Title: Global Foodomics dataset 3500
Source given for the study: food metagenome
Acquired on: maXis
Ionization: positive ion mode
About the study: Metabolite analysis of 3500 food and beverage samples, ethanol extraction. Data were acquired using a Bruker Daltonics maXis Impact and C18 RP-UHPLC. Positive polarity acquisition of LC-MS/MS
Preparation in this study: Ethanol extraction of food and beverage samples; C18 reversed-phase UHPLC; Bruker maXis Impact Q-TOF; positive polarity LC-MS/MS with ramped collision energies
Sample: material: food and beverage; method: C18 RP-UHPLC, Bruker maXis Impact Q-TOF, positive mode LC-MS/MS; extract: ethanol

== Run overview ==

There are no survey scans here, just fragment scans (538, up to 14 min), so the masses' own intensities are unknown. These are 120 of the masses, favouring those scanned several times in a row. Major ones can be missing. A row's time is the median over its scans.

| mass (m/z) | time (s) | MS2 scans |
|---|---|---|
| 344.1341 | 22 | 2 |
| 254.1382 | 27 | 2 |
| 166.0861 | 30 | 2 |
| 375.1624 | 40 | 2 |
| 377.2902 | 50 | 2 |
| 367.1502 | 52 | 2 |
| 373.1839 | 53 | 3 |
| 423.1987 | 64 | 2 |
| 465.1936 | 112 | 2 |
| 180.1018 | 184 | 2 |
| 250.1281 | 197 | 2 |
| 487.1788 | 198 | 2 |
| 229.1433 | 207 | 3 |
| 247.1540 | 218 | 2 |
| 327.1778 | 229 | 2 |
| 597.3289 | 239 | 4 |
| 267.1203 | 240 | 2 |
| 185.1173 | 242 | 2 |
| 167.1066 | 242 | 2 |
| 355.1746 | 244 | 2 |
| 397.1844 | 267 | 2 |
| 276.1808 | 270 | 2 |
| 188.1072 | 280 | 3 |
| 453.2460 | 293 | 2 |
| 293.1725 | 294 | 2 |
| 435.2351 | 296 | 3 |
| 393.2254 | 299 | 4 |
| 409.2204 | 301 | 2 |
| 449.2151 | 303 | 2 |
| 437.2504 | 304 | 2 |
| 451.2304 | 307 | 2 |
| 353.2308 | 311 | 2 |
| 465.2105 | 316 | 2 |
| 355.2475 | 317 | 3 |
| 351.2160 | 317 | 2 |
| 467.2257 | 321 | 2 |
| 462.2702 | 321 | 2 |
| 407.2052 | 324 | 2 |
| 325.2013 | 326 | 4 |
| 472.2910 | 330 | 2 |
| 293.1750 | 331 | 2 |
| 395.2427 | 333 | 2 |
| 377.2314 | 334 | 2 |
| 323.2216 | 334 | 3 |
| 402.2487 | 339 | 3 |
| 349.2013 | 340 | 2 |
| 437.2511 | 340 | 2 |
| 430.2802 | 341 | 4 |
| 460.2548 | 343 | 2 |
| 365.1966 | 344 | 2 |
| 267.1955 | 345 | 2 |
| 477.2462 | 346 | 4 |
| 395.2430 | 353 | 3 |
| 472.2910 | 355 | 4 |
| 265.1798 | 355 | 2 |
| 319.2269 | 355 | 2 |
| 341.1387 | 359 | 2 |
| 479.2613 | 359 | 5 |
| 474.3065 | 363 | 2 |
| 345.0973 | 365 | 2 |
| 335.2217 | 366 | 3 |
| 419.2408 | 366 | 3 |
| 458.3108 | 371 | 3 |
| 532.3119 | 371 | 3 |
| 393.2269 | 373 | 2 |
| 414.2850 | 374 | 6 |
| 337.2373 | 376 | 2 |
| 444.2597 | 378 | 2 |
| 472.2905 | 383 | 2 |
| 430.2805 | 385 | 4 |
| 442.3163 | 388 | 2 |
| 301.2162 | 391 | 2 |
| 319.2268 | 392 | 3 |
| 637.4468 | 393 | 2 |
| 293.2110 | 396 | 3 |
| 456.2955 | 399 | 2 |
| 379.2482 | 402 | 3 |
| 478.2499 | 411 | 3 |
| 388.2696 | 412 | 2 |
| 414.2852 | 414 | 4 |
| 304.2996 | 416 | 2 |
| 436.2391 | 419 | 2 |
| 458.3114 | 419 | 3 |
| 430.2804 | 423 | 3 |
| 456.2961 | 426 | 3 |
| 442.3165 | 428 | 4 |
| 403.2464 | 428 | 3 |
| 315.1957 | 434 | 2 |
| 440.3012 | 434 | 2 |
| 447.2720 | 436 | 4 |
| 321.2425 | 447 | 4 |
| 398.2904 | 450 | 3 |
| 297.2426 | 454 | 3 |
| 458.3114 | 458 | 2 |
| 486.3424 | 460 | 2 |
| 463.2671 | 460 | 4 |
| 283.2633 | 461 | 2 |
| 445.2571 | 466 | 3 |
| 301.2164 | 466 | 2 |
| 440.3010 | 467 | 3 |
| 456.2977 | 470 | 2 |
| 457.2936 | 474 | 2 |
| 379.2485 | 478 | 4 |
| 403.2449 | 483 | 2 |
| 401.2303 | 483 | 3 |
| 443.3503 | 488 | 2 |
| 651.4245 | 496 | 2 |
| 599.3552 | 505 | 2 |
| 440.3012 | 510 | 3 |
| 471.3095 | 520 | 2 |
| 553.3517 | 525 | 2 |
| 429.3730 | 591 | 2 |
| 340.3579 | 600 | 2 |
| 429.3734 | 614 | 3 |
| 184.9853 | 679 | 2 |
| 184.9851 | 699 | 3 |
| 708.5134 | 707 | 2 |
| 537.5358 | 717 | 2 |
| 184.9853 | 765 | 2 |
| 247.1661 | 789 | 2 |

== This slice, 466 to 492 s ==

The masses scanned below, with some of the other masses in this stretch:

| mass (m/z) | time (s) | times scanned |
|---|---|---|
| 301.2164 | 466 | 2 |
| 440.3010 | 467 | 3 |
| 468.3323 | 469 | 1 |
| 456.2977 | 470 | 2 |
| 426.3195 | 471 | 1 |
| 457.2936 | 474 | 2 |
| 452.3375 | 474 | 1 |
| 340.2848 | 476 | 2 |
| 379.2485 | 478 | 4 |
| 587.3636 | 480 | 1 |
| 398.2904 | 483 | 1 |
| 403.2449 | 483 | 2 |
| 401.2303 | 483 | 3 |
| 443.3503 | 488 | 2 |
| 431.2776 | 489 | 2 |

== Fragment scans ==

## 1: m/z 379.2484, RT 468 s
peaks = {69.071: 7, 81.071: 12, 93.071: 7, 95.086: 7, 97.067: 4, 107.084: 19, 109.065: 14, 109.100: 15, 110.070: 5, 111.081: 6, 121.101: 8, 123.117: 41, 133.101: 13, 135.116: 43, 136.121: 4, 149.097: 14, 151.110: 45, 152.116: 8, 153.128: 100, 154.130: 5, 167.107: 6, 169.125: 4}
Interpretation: Composition C22H35O5+; not identified further. Confidence 0.98.
Peak assignments: m/z 167.107 C10H15O2+ | m/z 111.081 C7H11O+ | m/z 109.100 C8H13+ | m/z 109.065 C7H9O+ | m/z 107.084 C8H11+ | m/z 95.086 C7H11+ | m/z 81.071 C6H9+

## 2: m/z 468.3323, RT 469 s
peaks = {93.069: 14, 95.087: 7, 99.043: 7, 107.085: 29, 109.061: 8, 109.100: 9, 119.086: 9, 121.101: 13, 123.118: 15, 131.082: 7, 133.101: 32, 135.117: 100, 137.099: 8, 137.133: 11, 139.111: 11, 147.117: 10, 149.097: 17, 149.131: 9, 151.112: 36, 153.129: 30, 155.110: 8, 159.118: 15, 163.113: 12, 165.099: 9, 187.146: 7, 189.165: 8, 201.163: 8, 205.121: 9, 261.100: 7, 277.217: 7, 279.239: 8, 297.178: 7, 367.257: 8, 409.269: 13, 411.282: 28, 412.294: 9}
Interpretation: Composition C26H46NO6+; not identified further. Confidence 0.98.
Peak assignments: m/z 277.217 C18H29O2+ | m/z 201.163 C15H21+ | m/z 147.117 C11H15+ | m/z 139.111 C9H15O+ | m/z 119.086 C9H11+ | m/z 107.085 C8H11+ | m/z 99.043 C5H7O2+ | m/z 93.069 C7H9+

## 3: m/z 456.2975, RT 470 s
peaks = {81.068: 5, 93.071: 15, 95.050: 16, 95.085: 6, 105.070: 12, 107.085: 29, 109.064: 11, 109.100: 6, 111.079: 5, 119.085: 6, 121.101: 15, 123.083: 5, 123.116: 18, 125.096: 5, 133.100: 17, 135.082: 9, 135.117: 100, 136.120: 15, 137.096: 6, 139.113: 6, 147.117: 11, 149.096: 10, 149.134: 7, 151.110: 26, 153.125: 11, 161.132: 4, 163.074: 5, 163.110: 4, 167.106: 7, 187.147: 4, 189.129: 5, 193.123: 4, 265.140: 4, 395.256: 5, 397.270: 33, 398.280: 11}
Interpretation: Ion C24H42NO7+, likely [M+NH4]+ of C24H38O7; structure open. Confidence 0.84.
Peak assignments: m/z 193.123 C12H17O2+ | m/z 187.147 C14H19+ | m/z 167.106 C10H15O2+ | m/z 161.132 C12H17+ | m/z 147.117 C11H15+ | m/z 137.096 C9H13O+ | m/z 125.096 C8H13O+ | m/z 119.085 C9H11+ | m/z 109.100 C8H13+ | m/z 109.064 C7H9O+ | m/z 107.085 C8H11+ | m/z 105.070 C8H9+ | m/z 95.085 C7H11+ | m/z 95.050 C6H7O+ | m/z 93.071 C7H9+

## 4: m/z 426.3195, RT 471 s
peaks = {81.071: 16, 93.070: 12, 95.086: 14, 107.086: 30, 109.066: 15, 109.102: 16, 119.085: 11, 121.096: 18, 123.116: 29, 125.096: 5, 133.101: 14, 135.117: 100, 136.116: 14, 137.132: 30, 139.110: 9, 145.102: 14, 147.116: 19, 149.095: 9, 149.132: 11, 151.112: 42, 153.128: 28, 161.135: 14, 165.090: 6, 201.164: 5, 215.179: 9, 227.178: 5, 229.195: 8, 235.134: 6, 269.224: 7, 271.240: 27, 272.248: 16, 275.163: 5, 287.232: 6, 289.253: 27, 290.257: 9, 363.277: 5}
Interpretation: Ion C24H44NO5+, likely [M+NH4]+ of C24H40O5; structure open. Confidence 0.95.
Peak assignments: m/z 289.253 C20H33O+ | m/z 229.195 C17H25+ | m/z 227.178 C17H23+ | m/z 215.179 C16H23+ | m/z 201.164 C15H21+ | m/z 165.090 C10H13O2+ | m/z 149.132 C11H17+ | m/z 147.116 C11H15+ | m/z 145.102 C11H13+ | m/z 137.132 C10H17+ | m/z 125.096 C8H13O+ | m/z 119.085 C9H11+ | m/z 109.102 C8H13+ | m/z 107.086 C8H11+ | m/z 95.086 C7H11+ | m/z 93.070 C7H9+

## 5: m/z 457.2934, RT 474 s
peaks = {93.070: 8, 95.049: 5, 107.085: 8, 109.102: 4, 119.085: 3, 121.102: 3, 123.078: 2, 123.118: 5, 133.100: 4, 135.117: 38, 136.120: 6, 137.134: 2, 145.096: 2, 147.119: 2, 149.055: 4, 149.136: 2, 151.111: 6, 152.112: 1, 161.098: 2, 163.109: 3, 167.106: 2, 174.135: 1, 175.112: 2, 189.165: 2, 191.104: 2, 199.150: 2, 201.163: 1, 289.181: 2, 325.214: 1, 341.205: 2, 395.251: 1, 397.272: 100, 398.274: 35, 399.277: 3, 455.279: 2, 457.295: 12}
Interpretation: Tentative composition C26H42NaO5+. Confidence 0.51.
Peak assignments: m/z 457.295 C26H42NaO5+ (precursor) | m/z 397.272 C24H38NaO3+ loss of C2H4O2 | m/z 107.085 C8H11+ | m/z 95.049 C6H7O+ | m/z 93.070 C7H9+

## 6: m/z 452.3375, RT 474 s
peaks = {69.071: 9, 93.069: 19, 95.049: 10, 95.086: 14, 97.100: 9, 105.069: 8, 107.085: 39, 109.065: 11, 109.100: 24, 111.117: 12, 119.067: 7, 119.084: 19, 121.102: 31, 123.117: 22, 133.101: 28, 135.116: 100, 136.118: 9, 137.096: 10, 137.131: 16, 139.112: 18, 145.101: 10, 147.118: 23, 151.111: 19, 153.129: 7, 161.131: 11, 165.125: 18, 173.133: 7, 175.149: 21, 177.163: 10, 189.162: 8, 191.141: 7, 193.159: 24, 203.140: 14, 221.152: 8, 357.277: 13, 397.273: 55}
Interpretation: Tentative composition C26H46NO5+. Confidence 0.85.
Peak assignments: m/z 357.277 C24H37O2+ | m/z 221.152 C14H21O2+ | m/z 193.159 C13H21O+ | m/z 177.163 C13H21+ | m/z 175.149 C13H19+ | m/z 173.133 C13H17+ | m/z 147.118 C11H15+ | m/z 145.101 C11H13+ | m/z 139.112 C9H15O+ | m/z 137.096 C9H13O+ | m/z 111.117 C8H15+ | m/z 109.065 C7H9O+ | m/z 107.085 C8H11+ | m/z 105.069 C8H9+ | m/z 97.100 C7H13+ | m/z 95.086 C7H11+ | m/z 95.049 C6H7O+

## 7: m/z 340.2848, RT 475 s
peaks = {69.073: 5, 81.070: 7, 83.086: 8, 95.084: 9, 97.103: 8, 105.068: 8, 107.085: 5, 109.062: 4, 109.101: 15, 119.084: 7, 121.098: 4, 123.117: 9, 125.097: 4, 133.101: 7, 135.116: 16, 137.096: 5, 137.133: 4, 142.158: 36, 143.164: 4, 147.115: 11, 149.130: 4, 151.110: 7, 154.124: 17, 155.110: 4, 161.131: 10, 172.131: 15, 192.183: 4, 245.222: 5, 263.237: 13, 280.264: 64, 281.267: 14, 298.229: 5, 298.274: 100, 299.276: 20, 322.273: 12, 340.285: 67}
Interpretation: Composition C20H38NO3+; not identified further. Confidence 0.99.
Peak assignments: m/z 340.285 C20H38NO3+ (precursor) | m/z 322.273 C20H36NO2+ loss of H2O | m/z 298.274 C18H36NO2+ loss of C2H2O | m/z 280.264 C18H34NO+ loss of C2H4O2 | m/z 263.237 C18H31O+ loss of C2H7NO2 | m/z 142.158 C9H20N+ | m/z 137.096 C9H13O+ | m/z 125.097 C8H13O+ | m/z 109.101 C8H13+ | m/z 107.085 C8H11+ | m/z 95.084 C7H11+ | m/z 83.086 C6H11+ | m/z 81.070 C6H9+

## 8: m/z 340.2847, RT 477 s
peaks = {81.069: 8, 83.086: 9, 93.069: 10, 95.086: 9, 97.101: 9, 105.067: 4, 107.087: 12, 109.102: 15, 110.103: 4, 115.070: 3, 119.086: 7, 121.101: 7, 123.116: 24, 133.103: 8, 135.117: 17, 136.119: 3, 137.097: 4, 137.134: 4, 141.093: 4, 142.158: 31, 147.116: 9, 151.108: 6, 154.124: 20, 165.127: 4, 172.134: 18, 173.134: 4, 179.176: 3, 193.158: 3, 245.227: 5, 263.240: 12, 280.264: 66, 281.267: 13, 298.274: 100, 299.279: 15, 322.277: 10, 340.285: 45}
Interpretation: Ion C20H38NO3+, likely [M+H]+ of C20H37NO3; structure open. Confidence 0.77.
Peak assignments: m/z 340.285 C20H38NO3+ (precursor) | m/z 298.274 C18H36NO2+ loss of C2H2O | m/z 280.264 C18H34NO+ loss of C2H4O2 | m/z 245.227 C18H29+ | m/z 172.134 C9H18NO2+ | m/z 165.127 C11H17O+ | m/z 147.116 C11H15+ | m/z 142.158 C9H20N+ | m/z 119.086 C9H11+ | m/z 109.102 C8H13+ | m/z 97.101 C7H13+ | m/z 95.086 C7H11+ | m/z 93.069 C7H9+ | m/z 83.086 C6H11+ | m/z 81.069 C6H9+

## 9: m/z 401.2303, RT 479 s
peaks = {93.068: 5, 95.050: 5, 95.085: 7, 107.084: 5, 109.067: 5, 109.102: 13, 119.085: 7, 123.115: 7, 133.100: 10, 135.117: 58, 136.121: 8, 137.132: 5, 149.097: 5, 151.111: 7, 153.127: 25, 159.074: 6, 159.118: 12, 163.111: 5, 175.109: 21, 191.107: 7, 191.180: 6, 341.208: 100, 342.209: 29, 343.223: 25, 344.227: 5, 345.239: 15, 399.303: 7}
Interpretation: Ion C22H34NaO5+, likely [M+Na]+ of C22H34O5; structure open. Confidence 0.97.
Peak assignments: m/z 345.239 C20H34NaO3+ loss of C2O2 | m/z 343.223 C20H32NaO3+ loss of C2H2O2 | m/z 341.208 C20H30NaO3+ loss of C2H4O2 | m/z 191.180 C14H23+ | m/z 191.107 C12H15O2+ | m/z 175.109 C10H16NaO+ | m/z 163.111 C11H15O+ | m/z 137.132 C10H17+ | m/z 119.085 C9H11+ | m/z 109.102 C8H13+ | m/z 95.085 C7H11+

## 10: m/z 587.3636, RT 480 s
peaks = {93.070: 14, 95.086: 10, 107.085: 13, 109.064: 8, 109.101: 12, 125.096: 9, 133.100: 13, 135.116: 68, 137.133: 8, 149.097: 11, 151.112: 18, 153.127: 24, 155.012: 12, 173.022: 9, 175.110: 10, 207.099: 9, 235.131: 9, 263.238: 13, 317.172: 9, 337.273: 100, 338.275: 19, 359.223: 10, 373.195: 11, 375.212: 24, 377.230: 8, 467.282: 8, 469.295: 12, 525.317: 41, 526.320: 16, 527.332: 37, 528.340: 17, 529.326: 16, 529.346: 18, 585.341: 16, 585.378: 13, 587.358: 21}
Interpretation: Low-mass fragments fit 137.133 C10H17+, 109.101 C8H13+, 107.085 C8H11+, 95.086 C7H11+, 93.070 C7H9+. No formula scored well. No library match.

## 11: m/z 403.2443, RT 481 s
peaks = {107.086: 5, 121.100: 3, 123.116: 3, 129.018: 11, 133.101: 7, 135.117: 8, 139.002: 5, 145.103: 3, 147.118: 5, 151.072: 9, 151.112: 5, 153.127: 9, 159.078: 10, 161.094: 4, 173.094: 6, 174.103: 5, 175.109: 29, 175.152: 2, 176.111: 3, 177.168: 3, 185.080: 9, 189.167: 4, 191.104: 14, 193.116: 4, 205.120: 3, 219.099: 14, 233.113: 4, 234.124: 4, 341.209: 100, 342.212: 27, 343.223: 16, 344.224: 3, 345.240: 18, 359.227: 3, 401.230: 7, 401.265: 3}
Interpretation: Ion C22H36NaO5+, likely [M+Na]+ of C22H36O5; structure open. Confidence 0.84.
Peak assignments: m/z 343.223 C20H32NaO3+ loss of C2H4O2 | m/z 233.113 C12H18NaO3+ | m/z 219.099 C11H16NaO3+ | m/z 191.104 C10H16NaO2+ | m/z 185.080 C9H13O4+ | m/z 175.109 C10H16NaO+ | m/z 173.094 C10H14NaO+ | m/z 161.094 C9H14NaO+ | m/z 159.078 C9H12NaO+ | m/z 151.072 C7H12NaO2+ | m/z 129.018 C5H5O4+ | m/z 107.086 C8H11+

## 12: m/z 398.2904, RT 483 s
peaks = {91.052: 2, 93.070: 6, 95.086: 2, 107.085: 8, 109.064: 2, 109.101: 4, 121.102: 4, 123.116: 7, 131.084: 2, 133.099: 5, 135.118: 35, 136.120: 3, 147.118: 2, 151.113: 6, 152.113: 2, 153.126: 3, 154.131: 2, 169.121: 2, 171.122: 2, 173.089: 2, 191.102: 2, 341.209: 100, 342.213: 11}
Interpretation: Appears at about the same time as scan 11, and the two masses fit one molecule, C22H36O5, as [M+Na]+ there and [M+NH4]+ here. So this ion is probably C22H40NO5+.

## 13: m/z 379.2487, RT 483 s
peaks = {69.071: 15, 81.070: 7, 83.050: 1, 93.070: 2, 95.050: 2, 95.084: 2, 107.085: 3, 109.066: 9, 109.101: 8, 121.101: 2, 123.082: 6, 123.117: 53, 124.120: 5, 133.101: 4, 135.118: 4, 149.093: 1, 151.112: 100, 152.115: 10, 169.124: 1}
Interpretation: Tentative composition C22H35O5+. Confidence 0.73.
Peak assignments: m/z 109.101 C8H13+ | m/z 81.070 C6H9+ | m/z 69.071 C5H9+

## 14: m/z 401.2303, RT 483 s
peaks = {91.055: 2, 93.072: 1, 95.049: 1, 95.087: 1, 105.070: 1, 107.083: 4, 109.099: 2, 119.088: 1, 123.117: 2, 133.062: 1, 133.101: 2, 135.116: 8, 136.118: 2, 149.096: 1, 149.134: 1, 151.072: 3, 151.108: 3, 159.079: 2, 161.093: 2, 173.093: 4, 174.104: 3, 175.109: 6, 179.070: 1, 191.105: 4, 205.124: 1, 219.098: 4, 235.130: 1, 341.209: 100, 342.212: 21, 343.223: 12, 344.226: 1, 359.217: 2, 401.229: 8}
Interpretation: Ion C22H34NaO5+, likely [M+Na]+ of C22H34O5; structure open. Confidence 0.97.
Peak assignments: m/z 401.229 C22H34NaO5+ (precursor) | m/z 343.223 C20H32NaO3+ loss of C2H2O2 | m/z 341.209 C20H30NaO3+ loss of C2H4O2 | m/z 219.098 C11H16NaO3+ | m/z 175.109 C10H16NaO+

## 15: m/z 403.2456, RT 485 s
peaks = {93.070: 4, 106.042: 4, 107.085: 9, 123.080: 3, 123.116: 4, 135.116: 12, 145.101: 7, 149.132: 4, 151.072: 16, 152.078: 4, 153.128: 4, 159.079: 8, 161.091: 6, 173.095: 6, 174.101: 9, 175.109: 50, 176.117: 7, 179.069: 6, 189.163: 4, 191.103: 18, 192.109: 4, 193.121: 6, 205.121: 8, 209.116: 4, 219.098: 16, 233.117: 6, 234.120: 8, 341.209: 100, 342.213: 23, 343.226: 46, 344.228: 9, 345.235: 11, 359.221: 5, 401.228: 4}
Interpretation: Ion C22H36NaO5+, likely [M+Na]+ of C22H36O5; structure open. Confidence 0.85.
Peak assignments: m/z 233.117 C14H17O3+ | m/z 219.098 C11H16NaO3+ | m/z 205.121 C13H17O2+ | m/z 193.121 C12H17O2+ | m/z 175.109 C10H16NaO+ | m/z 173.095 C12H13O+ | m/z 159.079 C9H12NaO+ | m/z 151.072 C7H12NaO2+ | m/z 145.101 C11H13+ | m/z 107.085 C8H11+ | m/z 93.070 C7H9+

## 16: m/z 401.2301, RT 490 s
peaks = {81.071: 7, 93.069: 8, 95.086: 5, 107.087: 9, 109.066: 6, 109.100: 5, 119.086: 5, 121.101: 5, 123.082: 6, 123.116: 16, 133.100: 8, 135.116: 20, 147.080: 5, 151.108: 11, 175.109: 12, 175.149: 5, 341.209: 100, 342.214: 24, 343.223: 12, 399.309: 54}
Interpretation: Ion C22H34NaO5+, likely [M+Na]+ of C22H34O5; structure open. Confidence 0.96. Class: Prenol lipids.
Peak assignments: m/z 343.223 C20H32NaO3+ loss of C2H2O2 | m/z 341.209 C20H30NaO3+ loss of C2H4O2 | m/z 175.109 C10H16NaO+ | m/z 147.080 C10H11O+ | m/z 119.086 C9H11+ | m/z 109.100 C8H13+ | m/z 95.086 C7H11+ | m/z 93.069 C7H9+

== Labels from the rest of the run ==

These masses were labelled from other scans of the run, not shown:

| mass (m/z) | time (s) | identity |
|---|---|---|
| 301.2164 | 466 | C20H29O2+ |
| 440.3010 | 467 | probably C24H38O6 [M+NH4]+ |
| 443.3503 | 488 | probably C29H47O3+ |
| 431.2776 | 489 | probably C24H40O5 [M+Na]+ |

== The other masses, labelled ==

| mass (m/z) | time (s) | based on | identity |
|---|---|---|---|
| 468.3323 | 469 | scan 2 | C26H46NO6+ |
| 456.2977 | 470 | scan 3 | probably C24H38O7 [M+NH4]+ |
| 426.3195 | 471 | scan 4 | probably C24H40O5 [M+NH4]+ |
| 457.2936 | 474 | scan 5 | tentatively C26H42NaO5+ |
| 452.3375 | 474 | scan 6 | tentatively C26H46NO5+ |
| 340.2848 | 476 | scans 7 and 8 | probably C20H37NO3 [M+H]+ |
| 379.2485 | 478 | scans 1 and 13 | C22H35O5+ |
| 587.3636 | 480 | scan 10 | unlabelled |
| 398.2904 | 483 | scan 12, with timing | probably [M+NH4]+ of the molecule that gives 403.2449 (C22H36O5) |
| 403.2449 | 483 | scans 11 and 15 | probably C22H36O5 [M+Na]+ |
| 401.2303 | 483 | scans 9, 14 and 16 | probably C22H34O5 [M+Na]+ |

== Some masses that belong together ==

- At 483 s, 2 masses probably come from one molecule, C22H36O5: 403.2449 [M+Na]+ and 398.2904 [M+NH4]+.